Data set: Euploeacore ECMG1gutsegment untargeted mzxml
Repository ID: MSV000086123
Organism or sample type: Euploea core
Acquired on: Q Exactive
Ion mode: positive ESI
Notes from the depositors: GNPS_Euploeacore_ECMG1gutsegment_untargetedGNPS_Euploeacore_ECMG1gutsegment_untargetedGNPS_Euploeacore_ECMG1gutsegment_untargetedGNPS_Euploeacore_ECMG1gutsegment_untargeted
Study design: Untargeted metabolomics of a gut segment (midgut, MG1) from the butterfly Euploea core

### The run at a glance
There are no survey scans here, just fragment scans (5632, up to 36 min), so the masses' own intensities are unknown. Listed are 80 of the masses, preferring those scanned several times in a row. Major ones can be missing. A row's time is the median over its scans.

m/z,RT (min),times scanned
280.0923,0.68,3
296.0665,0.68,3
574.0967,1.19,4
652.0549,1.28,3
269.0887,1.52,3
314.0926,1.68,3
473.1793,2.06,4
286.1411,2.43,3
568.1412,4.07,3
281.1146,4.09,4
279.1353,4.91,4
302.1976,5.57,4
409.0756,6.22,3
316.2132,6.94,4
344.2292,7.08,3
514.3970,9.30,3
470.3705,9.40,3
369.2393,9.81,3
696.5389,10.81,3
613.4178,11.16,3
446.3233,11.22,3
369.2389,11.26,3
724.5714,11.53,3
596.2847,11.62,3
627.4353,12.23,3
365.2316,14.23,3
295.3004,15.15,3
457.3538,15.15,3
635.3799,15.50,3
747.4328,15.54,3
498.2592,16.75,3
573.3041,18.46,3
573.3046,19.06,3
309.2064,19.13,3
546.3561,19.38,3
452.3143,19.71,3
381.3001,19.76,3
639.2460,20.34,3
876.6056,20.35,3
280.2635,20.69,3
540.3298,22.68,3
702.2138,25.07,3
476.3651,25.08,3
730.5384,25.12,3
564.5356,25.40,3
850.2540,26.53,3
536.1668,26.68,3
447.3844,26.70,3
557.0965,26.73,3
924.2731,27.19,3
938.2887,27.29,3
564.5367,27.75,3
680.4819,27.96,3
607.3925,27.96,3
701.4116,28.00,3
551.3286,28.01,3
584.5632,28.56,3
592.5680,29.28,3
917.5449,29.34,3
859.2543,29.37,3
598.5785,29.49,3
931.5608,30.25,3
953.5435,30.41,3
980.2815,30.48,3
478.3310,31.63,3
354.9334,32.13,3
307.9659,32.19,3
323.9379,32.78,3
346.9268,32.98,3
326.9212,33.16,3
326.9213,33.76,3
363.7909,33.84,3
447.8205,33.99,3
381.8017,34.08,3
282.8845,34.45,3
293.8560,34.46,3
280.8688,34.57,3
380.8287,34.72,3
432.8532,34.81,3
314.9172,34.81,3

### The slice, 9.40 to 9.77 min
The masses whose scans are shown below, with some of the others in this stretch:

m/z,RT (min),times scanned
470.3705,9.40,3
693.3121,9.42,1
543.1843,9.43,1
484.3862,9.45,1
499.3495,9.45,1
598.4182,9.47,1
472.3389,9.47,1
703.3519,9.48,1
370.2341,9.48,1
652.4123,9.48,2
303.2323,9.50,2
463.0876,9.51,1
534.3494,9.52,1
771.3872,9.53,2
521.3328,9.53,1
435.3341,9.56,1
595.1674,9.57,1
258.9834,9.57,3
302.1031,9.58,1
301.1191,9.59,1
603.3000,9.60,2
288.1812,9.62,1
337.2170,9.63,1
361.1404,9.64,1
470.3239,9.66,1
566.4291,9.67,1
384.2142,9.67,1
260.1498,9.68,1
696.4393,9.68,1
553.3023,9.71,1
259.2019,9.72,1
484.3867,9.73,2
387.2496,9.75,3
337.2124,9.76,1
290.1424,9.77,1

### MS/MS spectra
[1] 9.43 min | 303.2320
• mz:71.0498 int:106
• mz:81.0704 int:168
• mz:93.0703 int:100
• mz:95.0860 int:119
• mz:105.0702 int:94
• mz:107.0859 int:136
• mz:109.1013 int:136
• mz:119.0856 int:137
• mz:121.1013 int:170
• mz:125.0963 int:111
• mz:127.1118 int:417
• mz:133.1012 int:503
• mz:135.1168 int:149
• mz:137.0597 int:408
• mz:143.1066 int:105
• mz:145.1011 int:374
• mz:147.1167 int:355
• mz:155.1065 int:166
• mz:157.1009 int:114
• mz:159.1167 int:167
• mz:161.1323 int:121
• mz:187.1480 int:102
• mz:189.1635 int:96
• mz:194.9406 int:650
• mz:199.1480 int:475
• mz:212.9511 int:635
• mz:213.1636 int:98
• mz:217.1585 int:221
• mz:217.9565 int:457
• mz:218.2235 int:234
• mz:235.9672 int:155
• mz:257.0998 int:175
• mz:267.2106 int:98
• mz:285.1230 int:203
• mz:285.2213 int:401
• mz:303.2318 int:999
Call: The ion is C20H31O2+.
Peak formulas, by exact mass:
- 71.0498 C4H7O+
- 81.0704 C6H9+
- 93.0703 C7H9+
- 95.0860 C7H11+
- 105.0702 C8H9+
- 107.0859 C8H11+
- 109.1013 C8H13+
- 119.0856 C9H11+
- 121.1013 C9H13+
- 125.0963 C8H13O+
- 127.1118 C8H15O+
- 133.1012 C10H13+
- 135.1168 C10H15+
- 137.0597 C8H9O2+
- 143.1066 C8H15O2+
- 145.1011 C11H13+
- 147.1167 C11H15+
- 155.1065 C9H15O2+
- 157.1009 C12H13+
- 159.1167 C12H15+
- 161.1323 C12H17+
- 187.1480 C14H19+
- 189.1635 C14H21+
- 199.1480 C15H19+
- 213.1636 C16H21+ loss of C4H10O2
- 217.1585 C15H21O+ loss of C5H10O
- 267.2106 C20H27+ loss of 2 H2O
- 285.2213 C20H29O+ loss of H2O
- 303.2318 C20H31O2+ precursor

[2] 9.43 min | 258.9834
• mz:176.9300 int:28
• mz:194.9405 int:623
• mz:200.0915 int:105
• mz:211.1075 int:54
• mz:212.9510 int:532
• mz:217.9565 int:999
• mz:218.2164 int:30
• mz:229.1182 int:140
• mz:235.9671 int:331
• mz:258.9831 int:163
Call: Reads as inorganic or metal-containing ion.

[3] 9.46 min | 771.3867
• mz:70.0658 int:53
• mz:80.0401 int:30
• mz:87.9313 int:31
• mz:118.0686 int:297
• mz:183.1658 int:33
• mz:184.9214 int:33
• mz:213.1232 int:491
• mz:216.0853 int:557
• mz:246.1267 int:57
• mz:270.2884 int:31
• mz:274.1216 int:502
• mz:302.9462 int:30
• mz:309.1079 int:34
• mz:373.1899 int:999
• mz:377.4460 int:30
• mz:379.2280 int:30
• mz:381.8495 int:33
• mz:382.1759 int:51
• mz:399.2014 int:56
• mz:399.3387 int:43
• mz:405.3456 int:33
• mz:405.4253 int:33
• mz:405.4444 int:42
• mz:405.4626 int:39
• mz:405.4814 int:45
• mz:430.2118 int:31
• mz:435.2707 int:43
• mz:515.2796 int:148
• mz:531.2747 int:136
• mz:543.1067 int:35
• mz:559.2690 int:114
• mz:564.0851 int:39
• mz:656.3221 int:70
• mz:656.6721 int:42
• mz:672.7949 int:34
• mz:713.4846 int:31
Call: Likely formula C37H54N8O8S ([M+H]+, ion C37H55N8O8S+).
Structure candidates for C37H54N8O8S [M+H]+, most likely first:
- CNC(CCSC)C(=O)NC(CCC(N)=O)C(=O)NC(C(=O)NC(Cc1c[nH]c2ccccc12)C(=O)N1CCCC1C(=O)N1CCCC1C(=O)O)C(C)C (in silico): 11%
- something else: 89%
Peak formulas, by exact mass:
- 70.0658 C4H8N+
- 118.0686 C5H12NS+
- 213.1232 C10H17N2O3+
- 246.1267 C10H20N3O2S+
- 399.3387 C26H43N2O+

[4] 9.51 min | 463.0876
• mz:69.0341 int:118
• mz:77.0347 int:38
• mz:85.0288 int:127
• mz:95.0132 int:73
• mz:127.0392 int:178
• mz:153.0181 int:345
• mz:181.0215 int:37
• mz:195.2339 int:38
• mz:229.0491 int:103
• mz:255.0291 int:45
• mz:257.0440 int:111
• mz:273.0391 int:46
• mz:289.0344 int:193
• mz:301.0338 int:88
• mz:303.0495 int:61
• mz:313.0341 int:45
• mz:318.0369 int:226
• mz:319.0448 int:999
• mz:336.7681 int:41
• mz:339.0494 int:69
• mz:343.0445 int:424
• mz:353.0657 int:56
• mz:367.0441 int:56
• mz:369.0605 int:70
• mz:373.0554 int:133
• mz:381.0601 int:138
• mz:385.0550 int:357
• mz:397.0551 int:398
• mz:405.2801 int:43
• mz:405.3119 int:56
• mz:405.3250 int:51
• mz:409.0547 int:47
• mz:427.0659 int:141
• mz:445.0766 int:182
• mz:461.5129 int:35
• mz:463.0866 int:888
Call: The ion is C21H19O12+.
Peak formulas, by exact mass:
- 69.0341 C4H5O+
- 85.0288 C4H5O2+
- 95.0132 C5H3O2+
- 127.0392 C6H7O3+
- 153.0181 C7H5O4+
- 229.0491 C13H9O4+
- 257.0440 C14H9O5+
- 273.0391 C14H9O6+
- 289.0344 C14H9O7+
- 301.0338 C15H9O7+
- 303.0495 C15H11O7+
- 313.0341 C16H9O7+
- 318.0369 C15H10O8+•
- 319.0448 C15H11O8+
- 339.0494 C18H11O7+
- 343.0445 C17H11O8+
- 353.0657 C19H13O7+
- 367.0441 C19H11O8+
- 369.0605 C19H13O8+ loss of C2H6O4
- 373.0554 C18H13O9+ loss of C3H6O3
- 381.0601 C20H13O8+
- 385.0550 C19H13O9+ loss of C2H6O3
- 397.0551 C20H13O9+
- 409.0547 C21H13O9+ loss of 3 H2O
- 427.0659 C21H15O10+ loss of 2 H2O
- 445.0766 C21H17O11+ loss of H2O
- 463.0866 C21H19O12+ precursor

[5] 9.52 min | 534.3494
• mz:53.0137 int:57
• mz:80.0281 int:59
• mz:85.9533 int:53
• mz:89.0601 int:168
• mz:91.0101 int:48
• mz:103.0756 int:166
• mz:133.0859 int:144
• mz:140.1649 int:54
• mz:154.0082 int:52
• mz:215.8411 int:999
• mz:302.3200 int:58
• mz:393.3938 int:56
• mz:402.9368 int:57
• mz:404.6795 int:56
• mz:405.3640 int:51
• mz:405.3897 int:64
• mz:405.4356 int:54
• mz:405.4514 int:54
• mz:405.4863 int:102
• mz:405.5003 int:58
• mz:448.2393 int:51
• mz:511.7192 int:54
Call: Ion formula probably C23H52NO12+. Some main peaks are unassigned, so the spectrum may be mixed.

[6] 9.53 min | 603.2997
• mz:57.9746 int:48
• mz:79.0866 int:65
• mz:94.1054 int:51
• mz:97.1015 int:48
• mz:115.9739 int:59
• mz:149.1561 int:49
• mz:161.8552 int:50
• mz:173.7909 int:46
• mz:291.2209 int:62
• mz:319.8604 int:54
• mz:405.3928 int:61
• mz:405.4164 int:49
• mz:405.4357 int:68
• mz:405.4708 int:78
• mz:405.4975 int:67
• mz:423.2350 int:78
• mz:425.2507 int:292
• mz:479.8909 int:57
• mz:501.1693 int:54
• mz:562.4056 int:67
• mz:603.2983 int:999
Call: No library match. Formula: undetermined. Neutral losses: C6H12O6 to 423.2350. Fragments with one fitting formula: 97.1015 C7H13+.

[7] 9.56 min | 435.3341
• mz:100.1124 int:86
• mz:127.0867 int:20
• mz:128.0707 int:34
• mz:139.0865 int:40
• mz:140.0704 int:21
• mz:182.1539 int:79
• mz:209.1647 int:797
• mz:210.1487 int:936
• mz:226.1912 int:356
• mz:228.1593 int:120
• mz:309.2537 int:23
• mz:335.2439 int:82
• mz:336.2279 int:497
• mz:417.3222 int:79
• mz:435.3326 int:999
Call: Ion formula probably C24H43N4O3+. A better scan would help confirm this.
Peak formulas, by exact mass:
- 100.1124 C6H14N+
- 139.0865 C7H11N2O+
- 182.1539 C11H20NO+
- 209.1647 C12H21N2O+
- 210.1487 C12H20NO2+
- 226.1912 C12H24N3O+
- 228.1593 C12H22NO3+
- 335.2439 C18H31N4O2+
- 336.2279 C18H30N3O3+ loss of C6H13N
- 417.3222 C24H41N4O2+ loss of H2O
- 435.3326 C24H43N4O3+ precursor

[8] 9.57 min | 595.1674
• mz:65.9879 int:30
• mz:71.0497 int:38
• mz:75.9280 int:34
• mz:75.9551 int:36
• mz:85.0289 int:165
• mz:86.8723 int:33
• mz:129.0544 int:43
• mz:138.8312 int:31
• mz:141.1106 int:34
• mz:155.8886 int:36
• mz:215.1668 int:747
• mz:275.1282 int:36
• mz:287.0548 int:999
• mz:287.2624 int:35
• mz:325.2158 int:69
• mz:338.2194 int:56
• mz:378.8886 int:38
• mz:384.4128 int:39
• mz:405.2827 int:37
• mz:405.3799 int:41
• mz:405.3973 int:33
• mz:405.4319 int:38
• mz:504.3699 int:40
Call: The ion is C27H31O15+. Class: Flavonoids.
Peak formulas, by exact mass:
- 85.0289 C4H5O2+
- 129.0544 C6H9O3+
- 287.0548 C15H11O6+

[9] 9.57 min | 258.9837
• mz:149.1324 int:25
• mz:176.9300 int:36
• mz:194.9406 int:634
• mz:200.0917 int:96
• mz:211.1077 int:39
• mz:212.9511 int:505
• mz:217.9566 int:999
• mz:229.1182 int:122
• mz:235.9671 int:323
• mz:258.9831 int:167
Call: Reads as inorganic or metal-containing ion.

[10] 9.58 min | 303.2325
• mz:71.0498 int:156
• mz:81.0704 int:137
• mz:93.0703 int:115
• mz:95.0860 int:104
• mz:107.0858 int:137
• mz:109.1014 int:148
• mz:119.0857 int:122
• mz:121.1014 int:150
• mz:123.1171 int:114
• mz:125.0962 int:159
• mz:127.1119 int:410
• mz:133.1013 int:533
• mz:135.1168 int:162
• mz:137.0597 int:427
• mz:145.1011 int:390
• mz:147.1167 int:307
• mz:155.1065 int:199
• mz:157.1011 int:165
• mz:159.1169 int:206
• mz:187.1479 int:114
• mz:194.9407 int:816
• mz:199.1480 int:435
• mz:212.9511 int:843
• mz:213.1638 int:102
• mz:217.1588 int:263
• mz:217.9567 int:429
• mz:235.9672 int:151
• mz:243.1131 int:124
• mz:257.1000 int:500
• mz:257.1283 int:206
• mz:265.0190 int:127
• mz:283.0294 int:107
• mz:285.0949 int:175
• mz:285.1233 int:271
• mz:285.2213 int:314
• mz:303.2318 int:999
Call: The ion is C20H31O2+.
Peak formulas, by exact mass:
- 71.0498 C4H7O+
- 81.0704 C6H9+
- 93.0703 C7H9+
- 95.0860 C7H11+
- 107.0858 C8H11+
- 109.1014 C8H13+
- 119.0857 C9H11+
- 121.1014 C9H13+
- 123.1171 C9H15+
- 125.0962 C8H13O+
- 127.1119 C8H15O+
- 133.1013 C10H13+
- 135.1168 C10H15+
- 137.0597 C8H9O2+
- 145.1011 C11H13+
- 147.1167 C11H15+
- 155.1065 C9H15O2+
- 157.1011 C12H13+
- 159.1169 C12H15+
- 187.1479 C14H19+
- 199.1480 C15H19+
- 213.1638 C16H21+ loss of C4H10O2
- 217.1588 C15H21O+ loss of C5H10O
- 285.2213 C20H29O+ loss of H2O
- 303.2318 C20H31O2+ precursor

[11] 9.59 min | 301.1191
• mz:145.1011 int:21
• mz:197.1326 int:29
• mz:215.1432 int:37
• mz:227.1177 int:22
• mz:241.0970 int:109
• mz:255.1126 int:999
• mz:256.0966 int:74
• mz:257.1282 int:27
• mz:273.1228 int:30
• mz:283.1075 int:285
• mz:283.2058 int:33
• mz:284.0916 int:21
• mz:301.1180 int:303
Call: The ion is C16H17N2O4+.
Peak formulas, by exact mass:
- 241.0970 C14H13N2O2+ loss of C2H4O2
- 255.1126 C15H15N2O2+ loss of CH2O2
- 256.0966 C15H14NO3+ loss of CH3NO
- 283.1075 C16H15N2O3+ loss of H2O
- 301.1180 C16H17N2O4+ precursor

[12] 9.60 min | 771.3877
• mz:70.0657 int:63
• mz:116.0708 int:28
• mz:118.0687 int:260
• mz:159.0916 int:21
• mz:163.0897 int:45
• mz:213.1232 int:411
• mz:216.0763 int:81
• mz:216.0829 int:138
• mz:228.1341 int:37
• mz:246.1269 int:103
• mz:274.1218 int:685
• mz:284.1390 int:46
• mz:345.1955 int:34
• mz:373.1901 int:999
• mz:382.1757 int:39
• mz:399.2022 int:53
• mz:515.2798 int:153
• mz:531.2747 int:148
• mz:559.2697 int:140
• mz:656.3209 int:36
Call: Likely formula C37H54N8O8S ([M+H]+, ion C37H55N8O8S+).
Structure candidates for C37H54N8O8S [M+H]+, most likely first:
- CNC(CCSC)C(=O)NC(CCC(N)=O)C(=O)NC(C(=O)NC(Cc1c[nH]c2ccccc12)C(=O)N1CCCC1C(=O)N1CCCC1C(=O)O)C(C)C (in silico): 11%
- something else: 89%
Peak formulas, by exact mass:
- 70.0657 C4H8N+
- 118.0687 C5H12NS+
- 163.0897 C6H15N2OS+
- 213.1232 C10H17N2O3+
- 216.0829 C4H14N3O7+

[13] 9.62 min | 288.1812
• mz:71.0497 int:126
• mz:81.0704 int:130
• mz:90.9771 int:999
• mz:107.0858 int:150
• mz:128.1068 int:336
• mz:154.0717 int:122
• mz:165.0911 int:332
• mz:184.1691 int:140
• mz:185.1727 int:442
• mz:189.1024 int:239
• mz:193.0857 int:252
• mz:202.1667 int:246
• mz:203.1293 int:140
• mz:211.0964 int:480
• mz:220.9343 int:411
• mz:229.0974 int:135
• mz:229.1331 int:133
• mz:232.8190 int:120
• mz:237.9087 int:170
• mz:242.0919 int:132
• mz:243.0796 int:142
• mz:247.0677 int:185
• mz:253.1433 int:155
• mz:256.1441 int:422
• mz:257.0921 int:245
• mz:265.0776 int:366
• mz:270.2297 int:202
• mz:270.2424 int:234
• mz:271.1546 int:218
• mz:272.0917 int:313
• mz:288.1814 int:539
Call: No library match. Formula: undetermined. Neutral losses: NH3 to 271.1546, H2O + NH3 to 253.1433. Fragments with one fitting formula: 107.0858 C8H11+, 81.0704 C6H9+, 71.0497 C4H7O+.

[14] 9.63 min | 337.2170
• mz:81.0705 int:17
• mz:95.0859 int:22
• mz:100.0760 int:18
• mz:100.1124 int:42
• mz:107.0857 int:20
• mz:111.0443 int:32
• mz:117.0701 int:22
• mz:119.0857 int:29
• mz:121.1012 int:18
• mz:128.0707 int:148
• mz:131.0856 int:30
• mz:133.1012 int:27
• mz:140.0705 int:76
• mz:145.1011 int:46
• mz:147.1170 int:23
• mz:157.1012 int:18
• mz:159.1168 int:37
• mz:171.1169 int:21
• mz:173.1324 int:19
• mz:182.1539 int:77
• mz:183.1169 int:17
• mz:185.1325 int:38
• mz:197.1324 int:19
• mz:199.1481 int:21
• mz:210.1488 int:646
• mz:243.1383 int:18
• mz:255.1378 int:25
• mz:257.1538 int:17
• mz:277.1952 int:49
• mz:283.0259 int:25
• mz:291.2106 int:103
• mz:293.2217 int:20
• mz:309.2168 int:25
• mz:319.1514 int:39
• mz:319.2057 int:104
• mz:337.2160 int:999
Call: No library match. Formula: undetermined. Neutral losses: H2O to 319.2057, CH2O2 to 291.2106. Fragments with one fitting formula: 159.1168 C12H15+, 145.1011 C11H13+, 100.1124 C6H14N+.

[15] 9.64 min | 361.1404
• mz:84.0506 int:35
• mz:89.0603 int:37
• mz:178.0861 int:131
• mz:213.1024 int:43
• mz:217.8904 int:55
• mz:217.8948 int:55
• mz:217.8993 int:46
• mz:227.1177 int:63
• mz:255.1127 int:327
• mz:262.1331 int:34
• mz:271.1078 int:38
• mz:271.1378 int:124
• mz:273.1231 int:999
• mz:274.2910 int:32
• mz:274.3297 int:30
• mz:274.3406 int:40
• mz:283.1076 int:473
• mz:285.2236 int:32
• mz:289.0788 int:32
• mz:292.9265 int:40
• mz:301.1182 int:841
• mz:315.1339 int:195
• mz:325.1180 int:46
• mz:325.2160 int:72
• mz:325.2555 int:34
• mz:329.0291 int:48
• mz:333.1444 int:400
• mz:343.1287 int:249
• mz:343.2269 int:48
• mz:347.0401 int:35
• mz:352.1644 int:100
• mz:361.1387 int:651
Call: Likely formula C18H20N2O6 ([M+H]+, ion C18H21N2O6+).
Structure candidates for C18H20N2O6 [M+H]+, most likely first:
- CC1=C(CCC(=O)O)C(=Cc2[nH]c(C=O)c(C)c2CCC(=O)O)NC1=O (in silico): 9%
- Cc1c(-c2[nH]c(C=O)c(CCC(=O)O)c2C)[nH]c(C=O)c1CCC(=O)O (in silico): 3%
- Cc1c(C=O)[nH]c(-c2[nH]c(C=O)c(C)c2CCC(=O)O)c1CCC(=O)O (in silico): 3%
- something else: 85%
Peak formulas, by exact mass:
- 178.0861 C10H12NO2+
- 213.1024 C13H13N2O+
- 227.1177 C14H15N2O+
- 255.1127 C15H15N2O2+
- 273.1231 C15H17N2O3+ loss of C3H4O3
- 283.1076 C16H15N2O3+ loss of C2H6O3
- 301.1182 C16H17N2O4+ loss of C2H4O2
- 315.1339 C17H19N2O4+ loss of CH2O2
- 325.1180 C18H17N2O4+ loss of 2 H2O
- 333.1444 C17H21N2O5+ loss of CO
- 343.1287 C18H19N2O5+ loss of H2O
- 361.1387 C18H21N2O6+ precursor

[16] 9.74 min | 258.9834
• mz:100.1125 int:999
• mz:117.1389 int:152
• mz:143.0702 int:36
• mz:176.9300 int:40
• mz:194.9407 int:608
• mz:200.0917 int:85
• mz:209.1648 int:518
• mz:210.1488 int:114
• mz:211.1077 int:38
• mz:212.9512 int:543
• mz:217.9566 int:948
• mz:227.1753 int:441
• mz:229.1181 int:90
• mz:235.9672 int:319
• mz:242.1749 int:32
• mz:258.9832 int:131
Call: Reads as inorganic or metal-containing ion. A better scan would help confirm this.

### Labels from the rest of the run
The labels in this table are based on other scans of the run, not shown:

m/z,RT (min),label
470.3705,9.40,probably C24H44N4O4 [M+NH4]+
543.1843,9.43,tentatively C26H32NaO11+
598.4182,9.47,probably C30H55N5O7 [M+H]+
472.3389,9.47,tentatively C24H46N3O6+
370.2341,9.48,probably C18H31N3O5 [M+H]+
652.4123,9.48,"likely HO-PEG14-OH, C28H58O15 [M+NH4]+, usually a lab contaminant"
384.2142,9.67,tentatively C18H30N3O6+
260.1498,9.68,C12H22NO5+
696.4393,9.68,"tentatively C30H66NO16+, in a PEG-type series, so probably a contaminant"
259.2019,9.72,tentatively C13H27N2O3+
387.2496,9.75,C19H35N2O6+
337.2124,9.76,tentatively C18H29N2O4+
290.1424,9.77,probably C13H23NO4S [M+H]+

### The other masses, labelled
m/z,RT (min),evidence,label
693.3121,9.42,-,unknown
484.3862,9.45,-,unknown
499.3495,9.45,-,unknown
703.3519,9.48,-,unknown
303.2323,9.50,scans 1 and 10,C20H31O2+
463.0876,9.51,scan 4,C21H19O12+
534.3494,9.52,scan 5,tentatively C23H52NO12+ (the spectrum may be mixed)
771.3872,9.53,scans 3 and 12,probably C37H54N8O8S [M+H]+
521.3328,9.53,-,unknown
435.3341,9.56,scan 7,tentatively C24H43N4O3+
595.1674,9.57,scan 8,C27H31O15+
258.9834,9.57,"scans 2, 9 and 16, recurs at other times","probably an inorganic or metal-containing ion (perhaps background, or a peak's tail)"
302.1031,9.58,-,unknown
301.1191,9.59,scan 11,C16H17N2O4+
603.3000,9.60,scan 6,unknown
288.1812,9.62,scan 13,unknown
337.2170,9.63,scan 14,unknown
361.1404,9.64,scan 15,probably C18H20N2O6 [M+H]+
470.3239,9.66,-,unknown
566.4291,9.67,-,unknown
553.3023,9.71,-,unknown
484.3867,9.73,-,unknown